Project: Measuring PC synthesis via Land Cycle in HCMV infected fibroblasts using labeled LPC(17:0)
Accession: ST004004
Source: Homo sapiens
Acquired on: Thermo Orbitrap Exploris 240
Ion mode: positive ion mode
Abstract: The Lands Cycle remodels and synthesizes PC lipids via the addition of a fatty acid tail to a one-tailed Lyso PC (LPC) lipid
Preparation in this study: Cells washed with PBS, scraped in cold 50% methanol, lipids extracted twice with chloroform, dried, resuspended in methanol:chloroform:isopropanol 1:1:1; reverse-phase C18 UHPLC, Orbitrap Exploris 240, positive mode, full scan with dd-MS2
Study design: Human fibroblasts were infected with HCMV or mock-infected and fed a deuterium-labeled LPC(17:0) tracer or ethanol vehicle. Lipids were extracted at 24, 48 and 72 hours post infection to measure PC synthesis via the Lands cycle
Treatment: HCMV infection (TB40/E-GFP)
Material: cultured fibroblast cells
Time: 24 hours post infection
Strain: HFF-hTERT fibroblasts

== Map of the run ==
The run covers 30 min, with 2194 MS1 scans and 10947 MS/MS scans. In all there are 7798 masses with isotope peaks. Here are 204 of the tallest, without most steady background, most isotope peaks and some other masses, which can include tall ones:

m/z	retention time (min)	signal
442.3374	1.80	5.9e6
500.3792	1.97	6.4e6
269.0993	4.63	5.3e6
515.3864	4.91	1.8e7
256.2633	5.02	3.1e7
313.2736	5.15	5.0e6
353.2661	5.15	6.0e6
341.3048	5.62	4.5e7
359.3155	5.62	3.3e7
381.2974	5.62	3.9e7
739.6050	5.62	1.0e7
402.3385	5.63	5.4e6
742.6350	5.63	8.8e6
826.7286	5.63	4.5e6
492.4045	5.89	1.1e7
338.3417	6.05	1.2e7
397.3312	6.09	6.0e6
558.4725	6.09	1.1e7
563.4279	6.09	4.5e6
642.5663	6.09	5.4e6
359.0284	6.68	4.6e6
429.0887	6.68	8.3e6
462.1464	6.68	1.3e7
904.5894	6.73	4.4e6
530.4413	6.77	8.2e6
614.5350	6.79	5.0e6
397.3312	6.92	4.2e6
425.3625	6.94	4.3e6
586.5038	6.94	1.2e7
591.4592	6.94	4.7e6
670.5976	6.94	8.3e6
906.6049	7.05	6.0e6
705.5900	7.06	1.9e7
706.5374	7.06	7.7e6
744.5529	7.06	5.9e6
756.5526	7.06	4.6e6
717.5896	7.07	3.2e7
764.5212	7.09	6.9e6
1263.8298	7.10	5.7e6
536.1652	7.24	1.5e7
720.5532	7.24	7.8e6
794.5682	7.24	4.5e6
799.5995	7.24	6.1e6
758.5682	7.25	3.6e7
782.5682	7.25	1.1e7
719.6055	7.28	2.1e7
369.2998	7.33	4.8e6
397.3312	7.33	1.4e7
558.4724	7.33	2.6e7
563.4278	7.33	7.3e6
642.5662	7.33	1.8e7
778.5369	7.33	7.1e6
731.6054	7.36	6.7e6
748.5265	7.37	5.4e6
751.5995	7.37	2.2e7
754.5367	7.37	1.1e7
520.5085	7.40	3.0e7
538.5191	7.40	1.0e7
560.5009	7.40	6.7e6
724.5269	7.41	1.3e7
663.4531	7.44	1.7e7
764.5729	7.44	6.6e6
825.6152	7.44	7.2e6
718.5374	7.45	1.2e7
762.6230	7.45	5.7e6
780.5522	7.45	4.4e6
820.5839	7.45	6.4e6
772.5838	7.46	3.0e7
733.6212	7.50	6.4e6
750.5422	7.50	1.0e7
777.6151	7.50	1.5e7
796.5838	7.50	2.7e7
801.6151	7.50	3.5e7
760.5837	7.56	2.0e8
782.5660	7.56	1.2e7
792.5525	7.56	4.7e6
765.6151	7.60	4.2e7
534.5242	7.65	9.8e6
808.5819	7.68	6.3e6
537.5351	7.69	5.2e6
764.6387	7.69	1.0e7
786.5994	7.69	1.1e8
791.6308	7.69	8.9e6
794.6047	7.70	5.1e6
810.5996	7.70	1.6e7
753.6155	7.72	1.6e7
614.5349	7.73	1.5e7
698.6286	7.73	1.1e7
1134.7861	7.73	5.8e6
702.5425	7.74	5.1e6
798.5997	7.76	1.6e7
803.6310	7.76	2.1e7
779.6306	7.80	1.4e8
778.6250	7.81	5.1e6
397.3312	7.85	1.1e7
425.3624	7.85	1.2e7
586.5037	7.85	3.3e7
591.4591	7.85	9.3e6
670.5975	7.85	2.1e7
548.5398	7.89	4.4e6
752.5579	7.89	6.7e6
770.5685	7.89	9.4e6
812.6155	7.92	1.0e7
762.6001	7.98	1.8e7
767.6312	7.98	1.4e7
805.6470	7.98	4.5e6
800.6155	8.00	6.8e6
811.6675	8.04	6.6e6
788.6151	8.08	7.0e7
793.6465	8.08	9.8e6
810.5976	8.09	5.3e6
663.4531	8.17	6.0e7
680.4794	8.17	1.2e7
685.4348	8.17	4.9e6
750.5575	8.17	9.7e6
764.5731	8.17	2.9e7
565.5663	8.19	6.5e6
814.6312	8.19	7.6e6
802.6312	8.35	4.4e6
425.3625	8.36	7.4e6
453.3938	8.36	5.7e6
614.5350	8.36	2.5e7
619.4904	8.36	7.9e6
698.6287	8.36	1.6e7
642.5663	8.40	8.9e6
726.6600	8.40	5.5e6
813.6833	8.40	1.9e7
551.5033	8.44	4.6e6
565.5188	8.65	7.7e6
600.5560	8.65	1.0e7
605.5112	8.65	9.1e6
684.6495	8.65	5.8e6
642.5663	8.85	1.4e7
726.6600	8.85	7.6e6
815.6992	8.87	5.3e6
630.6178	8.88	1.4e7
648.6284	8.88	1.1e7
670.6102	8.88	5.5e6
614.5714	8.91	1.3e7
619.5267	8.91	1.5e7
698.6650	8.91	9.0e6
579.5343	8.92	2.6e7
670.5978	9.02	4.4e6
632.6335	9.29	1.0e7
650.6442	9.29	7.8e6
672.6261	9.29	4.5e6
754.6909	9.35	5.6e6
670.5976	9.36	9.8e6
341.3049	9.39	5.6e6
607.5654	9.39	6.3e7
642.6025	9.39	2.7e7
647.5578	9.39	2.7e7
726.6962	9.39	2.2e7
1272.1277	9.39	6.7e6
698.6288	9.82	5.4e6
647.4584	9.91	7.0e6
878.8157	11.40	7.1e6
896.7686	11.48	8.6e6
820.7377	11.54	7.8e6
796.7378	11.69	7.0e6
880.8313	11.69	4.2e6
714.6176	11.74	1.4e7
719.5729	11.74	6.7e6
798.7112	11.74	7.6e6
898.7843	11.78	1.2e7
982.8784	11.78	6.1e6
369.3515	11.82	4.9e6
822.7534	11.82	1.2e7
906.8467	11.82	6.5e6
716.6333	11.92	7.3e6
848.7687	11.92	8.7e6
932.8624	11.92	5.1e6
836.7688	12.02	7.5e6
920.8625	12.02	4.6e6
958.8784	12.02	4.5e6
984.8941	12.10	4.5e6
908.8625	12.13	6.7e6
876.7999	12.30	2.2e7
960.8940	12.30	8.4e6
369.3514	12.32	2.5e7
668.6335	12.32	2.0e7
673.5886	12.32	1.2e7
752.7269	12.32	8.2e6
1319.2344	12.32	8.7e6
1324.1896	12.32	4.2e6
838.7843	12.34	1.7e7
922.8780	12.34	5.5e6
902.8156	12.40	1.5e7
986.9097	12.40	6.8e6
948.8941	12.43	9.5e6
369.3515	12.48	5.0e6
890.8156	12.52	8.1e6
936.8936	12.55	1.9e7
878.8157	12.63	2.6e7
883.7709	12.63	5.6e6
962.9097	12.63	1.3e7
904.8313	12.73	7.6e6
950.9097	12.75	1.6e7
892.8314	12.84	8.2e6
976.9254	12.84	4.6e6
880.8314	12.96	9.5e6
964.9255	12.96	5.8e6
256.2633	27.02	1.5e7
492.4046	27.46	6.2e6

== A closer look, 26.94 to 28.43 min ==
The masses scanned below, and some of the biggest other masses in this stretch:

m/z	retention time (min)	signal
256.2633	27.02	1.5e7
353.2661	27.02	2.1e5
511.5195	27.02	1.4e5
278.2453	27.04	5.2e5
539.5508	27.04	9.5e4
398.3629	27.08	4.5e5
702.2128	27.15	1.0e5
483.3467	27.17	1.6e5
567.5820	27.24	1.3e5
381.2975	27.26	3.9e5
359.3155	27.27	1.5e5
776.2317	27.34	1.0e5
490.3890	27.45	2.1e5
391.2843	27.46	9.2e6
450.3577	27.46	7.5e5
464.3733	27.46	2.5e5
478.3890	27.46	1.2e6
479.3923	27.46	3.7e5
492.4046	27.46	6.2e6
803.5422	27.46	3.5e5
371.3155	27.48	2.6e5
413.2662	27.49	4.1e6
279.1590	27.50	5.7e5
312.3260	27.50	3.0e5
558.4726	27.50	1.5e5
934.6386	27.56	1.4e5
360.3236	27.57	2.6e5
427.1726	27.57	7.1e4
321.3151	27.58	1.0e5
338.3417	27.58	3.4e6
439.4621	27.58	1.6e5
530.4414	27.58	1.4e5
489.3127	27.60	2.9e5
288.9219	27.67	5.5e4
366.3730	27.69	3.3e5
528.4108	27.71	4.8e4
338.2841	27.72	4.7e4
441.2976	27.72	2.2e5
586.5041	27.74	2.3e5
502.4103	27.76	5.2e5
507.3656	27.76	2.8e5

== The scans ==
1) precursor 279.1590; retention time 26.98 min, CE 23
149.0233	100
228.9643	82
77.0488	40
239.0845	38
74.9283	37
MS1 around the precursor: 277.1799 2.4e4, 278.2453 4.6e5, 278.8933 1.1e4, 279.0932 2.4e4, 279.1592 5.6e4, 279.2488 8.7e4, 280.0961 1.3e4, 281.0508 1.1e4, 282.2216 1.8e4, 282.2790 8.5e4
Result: Likely formula C16H22O4 ([M+H]+, ion C16H23O4+). The spectrum may be mixed.

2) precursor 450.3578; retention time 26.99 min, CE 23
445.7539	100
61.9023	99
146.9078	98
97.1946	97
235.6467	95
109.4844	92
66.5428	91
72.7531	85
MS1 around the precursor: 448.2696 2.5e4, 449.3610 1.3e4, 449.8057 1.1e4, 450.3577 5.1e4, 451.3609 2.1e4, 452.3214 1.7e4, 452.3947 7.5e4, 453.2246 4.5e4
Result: Tentative composition C27H48NO4+. Some main peaks are unassigned, so the spectrum may be mixed.

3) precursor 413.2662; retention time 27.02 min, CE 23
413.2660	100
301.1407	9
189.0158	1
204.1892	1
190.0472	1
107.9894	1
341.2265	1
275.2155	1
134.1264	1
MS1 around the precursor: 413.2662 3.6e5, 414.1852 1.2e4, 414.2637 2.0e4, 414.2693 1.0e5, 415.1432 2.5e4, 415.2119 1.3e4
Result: [M+Na]+ of C24H38O4; a weak lead is Dioctyl Phthalate, CCCCCCCCOC(=O)c1ccccc1C(=O)OCCCCCCCC or something close to it.
Peaks:
- 413.2660 precursor
- 301.1407 C16H22NaO4+
- 189.0158 C8H6NaO4+

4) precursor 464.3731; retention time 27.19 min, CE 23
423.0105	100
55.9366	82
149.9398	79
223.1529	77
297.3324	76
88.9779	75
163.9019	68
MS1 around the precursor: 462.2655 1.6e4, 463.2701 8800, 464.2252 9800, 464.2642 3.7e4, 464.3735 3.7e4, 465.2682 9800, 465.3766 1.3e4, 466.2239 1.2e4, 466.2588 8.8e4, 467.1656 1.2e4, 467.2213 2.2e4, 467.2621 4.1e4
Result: Tentative composition C28H50NO4+. Some main peaks are unassigned, so the spectrum may be mixed. The spectrum may be mixed.

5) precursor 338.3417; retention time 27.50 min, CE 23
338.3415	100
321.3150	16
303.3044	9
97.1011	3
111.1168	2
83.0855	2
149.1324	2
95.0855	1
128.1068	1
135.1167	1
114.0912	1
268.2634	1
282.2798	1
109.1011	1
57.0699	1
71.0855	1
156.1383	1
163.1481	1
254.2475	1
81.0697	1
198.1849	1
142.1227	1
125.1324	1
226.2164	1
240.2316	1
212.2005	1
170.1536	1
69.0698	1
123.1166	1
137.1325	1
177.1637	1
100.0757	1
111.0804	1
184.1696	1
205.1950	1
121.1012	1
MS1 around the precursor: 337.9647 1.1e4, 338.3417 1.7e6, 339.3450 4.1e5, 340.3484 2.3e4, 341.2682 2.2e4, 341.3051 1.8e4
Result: Composition C22H44NO+; not identified further. Likely class: Fatty Acyls.
Peaks:
- 338.3415 precursor
- 321.3150 C22H41O+ (loss of NH3)
- 303.3044 C22H39+ (loss of H2O + NH3)
- 282.2798 C18H36NO+ (loss of C4H8)
- 268.2634 C17H34NO+ (loss of C5H10)
- 254.2475 C16H32NO+ (loss of C6H12)
- 240.2316 C15H30NO+ (loss of C7H14)
- 226.2164 C14H28NO+
- 212.2005 C13H26NO+
- 198.1849 C12H24NO+
- 184.1696 C11H22NO+
- 177.1637 C13H21+
- 170.1536 C10H20NO+
- 163.1481 C12H19+
- 156.1383 C9H18NO+
- 149.1324 C11H17+
- 142.1227 C8H16NO+
- 137.1325 C10H17+
- 135.1167 C10H15+
- 128.1068 C7H14NO+
- 125.1324 C9H17+
- 123.1166 C9H15+
- 114.0912 C6H12NO+
- 111.1168 C8H15+
- 111.0804 C7H11O+
- 109.1011 C8H13+
- 100.0757 C5H10NO+
- 97.1011 C7H13+
- 95.0855 C7H11+
- 83.0855 C6H11+
- 81.0697 C6H9+
- 71.0855 C5H11+
- 69.0698 C5H9+
- 57.0699 C4H9+

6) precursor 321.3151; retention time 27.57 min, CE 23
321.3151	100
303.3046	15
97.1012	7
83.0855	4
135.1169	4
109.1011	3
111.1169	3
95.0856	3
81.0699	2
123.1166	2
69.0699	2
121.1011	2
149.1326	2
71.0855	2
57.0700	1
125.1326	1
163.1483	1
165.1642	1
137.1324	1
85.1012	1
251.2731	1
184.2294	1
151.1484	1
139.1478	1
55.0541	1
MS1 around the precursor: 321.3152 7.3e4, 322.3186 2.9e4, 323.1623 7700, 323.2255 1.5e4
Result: Elutes with scan 5, and the two masses fit one molecule, C22H43NO, as [M+H]+ there and [M+H-NH3]+ here. That would make the ion C22H41O+.
Peaks:
- 321.3151 precursor
- 303.3046 C22H39+ (loss of H2O)
- 251.2731 C18H35+ (loss of C4H6O)
- 165.1642 C12H21+
- 163.1483 C12H19+
- 151.1484 C11H19+
- 149.1326 C11H17+
- 139.1478 C10H19+
- 137.1324 C10H17+
- 135.1169 C10H15+
- 125.1326 C9H17+
- 123.1166 C9H15+
- 121.1011 C9H13+
- 111.1169 C8H15+
- 109.1011 C8H13+
- 97.1012 C7H13+
- 95.0856 C7H11+
- 85.1012 C6H13+
- 83.0855 C6H11+
- 81.0699 C6H9+
- 71.0855 C5H11+
- 69.0699 C5H9+
- 57.0700 C4H9+
- 55.0541 C4H7+

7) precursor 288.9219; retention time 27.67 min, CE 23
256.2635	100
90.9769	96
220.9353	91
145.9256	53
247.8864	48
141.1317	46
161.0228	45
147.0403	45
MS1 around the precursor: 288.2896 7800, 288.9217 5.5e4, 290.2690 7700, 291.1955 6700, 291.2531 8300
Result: Reads as inorganic or metal-containing ion. This scan alone may not settle the call.

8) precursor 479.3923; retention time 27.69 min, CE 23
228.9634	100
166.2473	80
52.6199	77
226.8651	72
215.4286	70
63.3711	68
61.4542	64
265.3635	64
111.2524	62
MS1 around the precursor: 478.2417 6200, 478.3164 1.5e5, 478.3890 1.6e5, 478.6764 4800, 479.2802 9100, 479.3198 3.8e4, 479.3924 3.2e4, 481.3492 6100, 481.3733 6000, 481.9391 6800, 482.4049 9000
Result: Tentative composition C29H52NO4+. What was isolated is the M+1 isotope of that ion. The spectrum may be mixed.

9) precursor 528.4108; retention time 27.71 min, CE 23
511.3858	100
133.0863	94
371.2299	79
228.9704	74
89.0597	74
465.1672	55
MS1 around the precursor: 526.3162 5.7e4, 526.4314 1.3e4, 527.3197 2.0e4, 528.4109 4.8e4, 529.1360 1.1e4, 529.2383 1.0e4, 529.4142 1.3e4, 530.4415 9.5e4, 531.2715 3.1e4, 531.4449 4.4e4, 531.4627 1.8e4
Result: Tentative composition C26H58NO9+.

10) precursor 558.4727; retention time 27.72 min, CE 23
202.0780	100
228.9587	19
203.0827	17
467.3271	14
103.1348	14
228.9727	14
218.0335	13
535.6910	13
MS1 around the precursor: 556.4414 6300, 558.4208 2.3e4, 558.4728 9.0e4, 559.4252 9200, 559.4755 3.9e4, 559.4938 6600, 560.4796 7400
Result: Tentative composition C32H64NO6+. This scan alone may not settle the call.

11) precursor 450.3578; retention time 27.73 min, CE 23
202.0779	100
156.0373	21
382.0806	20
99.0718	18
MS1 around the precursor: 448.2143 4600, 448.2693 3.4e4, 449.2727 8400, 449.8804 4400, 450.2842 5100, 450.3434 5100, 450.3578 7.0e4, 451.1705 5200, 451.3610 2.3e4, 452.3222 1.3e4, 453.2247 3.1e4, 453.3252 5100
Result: Tentative composition C27H48NO4+. This scan alone may not settle the call.

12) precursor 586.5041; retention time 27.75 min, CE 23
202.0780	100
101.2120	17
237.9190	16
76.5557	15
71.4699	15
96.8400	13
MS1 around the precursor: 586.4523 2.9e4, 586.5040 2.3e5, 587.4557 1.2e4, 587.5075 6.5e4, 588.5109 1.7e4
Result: Tentative composition C34H68NO6+. This scan alone may not settle the call.

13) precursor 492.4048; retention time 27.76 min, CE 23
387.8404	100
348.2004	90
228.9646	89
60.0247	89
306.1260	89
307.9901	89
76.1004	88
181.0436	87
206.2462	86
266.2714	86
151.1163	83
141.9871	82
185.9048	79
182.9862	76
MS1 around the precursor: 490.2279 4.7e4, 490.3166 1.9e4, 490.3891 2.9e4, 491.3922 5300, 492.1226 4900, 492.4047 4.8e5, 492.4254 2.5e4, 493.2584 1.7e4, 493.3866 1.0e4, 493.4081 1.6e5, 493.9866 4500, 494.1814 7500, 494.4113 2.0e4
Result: Tentative composition C30H54NO4+. This scan alone may not settle the call. Some main peaks are unassigned, so the spectrum may be mixed.

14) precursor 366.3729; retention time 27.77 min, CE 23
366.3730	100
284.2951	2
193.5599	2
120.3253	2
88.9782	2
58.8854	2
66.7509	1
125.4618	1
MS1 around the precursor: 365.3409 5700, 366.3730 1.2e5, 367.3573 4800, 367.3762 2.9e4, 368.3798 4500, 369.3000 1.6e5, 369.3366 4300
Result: Composition C24H48NO+; not identified further. This scan alone may not settle the call.

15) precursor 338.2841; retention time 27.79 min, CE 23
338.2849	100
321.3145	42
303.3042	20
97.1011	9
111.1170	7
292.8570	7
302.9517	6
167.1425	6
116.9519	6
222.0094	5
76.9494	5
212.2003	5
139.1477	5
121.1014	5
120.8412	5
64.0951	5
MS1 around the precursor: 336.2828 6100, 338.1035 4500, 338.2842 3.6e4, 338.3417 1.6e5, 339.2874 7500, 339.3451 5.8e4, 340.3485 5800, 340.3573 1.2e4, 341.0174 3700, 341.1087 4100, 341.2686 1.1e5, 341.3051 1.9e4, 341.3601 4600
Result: Formula: undetermined. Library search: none. The spectrum may be mixed.

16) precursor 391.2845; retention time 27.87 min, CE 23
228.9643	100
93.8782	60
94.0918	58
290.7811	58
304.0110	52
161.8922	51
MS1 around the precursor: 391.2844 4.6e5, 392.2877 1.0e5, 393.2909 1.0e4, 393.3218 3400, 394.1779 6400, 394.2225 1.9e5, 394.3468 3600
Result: This mass peaks at the same time as that of scan 3, and together they fit one molecule, C24H38O4, as [M+Na]+ there and [M+H]+ here. So this ion is probably C24H39O4+.

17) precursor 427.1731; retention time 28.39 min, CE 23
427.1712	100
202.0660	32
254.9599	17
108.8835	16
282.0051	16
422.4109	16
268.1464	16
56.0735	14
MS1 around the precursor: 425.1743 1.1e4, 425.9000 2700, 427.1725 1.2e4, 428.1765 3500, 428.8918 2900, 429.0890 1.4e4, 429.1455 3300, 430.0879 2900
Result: Tentative composition C22H28NaO7+. This ion alone may not settle the call.

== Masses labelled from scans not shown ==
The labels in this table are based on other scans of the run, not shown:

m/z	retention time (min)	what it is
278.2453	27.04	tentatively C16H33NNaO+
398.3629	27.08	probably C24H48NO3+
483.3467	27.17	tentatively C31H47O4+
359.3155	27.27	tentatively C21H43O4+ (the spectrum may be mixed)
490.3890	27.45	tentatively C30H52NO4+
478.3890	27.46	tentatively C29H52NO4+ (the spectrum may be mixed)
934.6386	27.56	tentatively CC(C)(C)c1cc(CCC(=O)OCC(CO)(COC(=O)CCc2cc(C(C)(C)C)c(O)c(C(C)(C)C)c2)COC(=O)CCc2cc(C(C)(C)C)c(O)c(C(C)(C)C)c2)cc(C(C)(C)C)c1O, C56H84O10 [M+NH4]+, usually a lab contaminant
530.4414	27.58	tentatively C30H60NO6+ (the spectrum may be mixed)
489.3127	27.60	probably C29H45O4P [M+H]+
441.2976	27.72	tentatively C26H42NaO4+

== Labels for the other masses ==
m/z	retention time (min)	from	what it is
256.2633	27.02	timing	probably [M+H]+ of the molecule that gives 278.2453 (tentatively C16H33NO)
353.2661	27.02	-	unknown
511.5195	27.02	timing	probably [2M+H]+ of the molecule that gives 278.2453 (tentatively C16H33NO)
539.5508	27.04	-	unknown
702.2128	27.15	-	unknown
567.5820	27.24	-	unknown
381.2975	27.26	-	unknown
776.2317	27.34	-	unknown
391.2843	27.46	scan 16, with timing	probably [M+H]+ of the molecule that gives 413.2662 (tentatively Dioctyl Phthalate or an isomer), usually a lab contaminant
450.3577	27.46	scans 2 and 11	tentatively C27H48NO4+ (the spectrum may be mixed)
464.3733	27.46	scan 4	tentatively C28H50NO4+ (the spectrum may be mixed)
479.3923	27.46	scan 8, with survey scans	probably an isotope peak of 478.3890
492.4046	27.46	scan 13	tentatively C30H54NO4+ (the spectrum may be mixed)
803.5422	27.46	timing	probably [2M+Na]+ of the molecule that gives 413.2662 (tentatively Dioctyl Phthalate or an isomer), usually a lab contaminant
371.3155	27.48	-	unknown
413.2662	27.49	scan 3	tentatively Dioctyl Phthalate or an isomer, C24H38O4 [M+Na]+, usually a lab contaminant
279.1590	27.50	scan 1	probably C16H22O4 [M+H]+ (the spectrum may be mixed)
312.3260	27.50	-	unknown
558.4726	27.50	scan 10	tentatively C32H64NO6+
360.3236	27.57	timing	probably [M+Na]+ of the molecule that gives 338.3417 (C22H43NO)
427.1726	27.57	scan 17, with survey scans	probably an isotope peak of 425.1742, and not the ion that its scan alone suggests
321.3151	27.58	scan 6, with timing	probably [M+H-NH3]+ of the molecule that gives 338.3417 (C22H43NO)
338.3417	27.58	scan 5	C22H44NO+, which with 360.3236 and 321.3151 fits [M+H]+ of C22H43NO
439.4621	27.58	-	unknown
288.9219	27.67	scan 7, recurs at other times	probably an inorganic or metal-containing ion (perhaps background, or a peak's tail)
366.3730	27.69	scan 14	probably C24H48NO+
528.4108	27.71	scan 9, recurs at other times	tentatively C26H58NO9+ (perhaps background, or a peak's tail)
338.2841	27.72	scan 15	unknown
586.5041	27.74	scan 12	tentatively C34H68NO6+
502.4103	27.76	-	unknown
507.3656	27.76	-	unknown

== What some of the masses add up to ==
- At 27.04 min, 3 masses probably come from one molecule, C16H33NO: 278.2453 [M+Na]+, 256.2633 [M+H]+ and 511.5195 [2M+H]+.
- At 27.49 min, 3 masses probably come from one molecule, tentatively Dioctyl Phthalate or an isomer (C24H38O4), usually a lab contaminant: 413.2662 [M+Na]+, 391.2843 [M+H]+ and 803.5422 [2M+Na]+.
- At 27.58 min, 3 masses probably come from one molecule, C22H43NO: 338.3417 [M+H]+, 360.3236 [M+Na]+ and 321.3151 [M+H-NH3]+.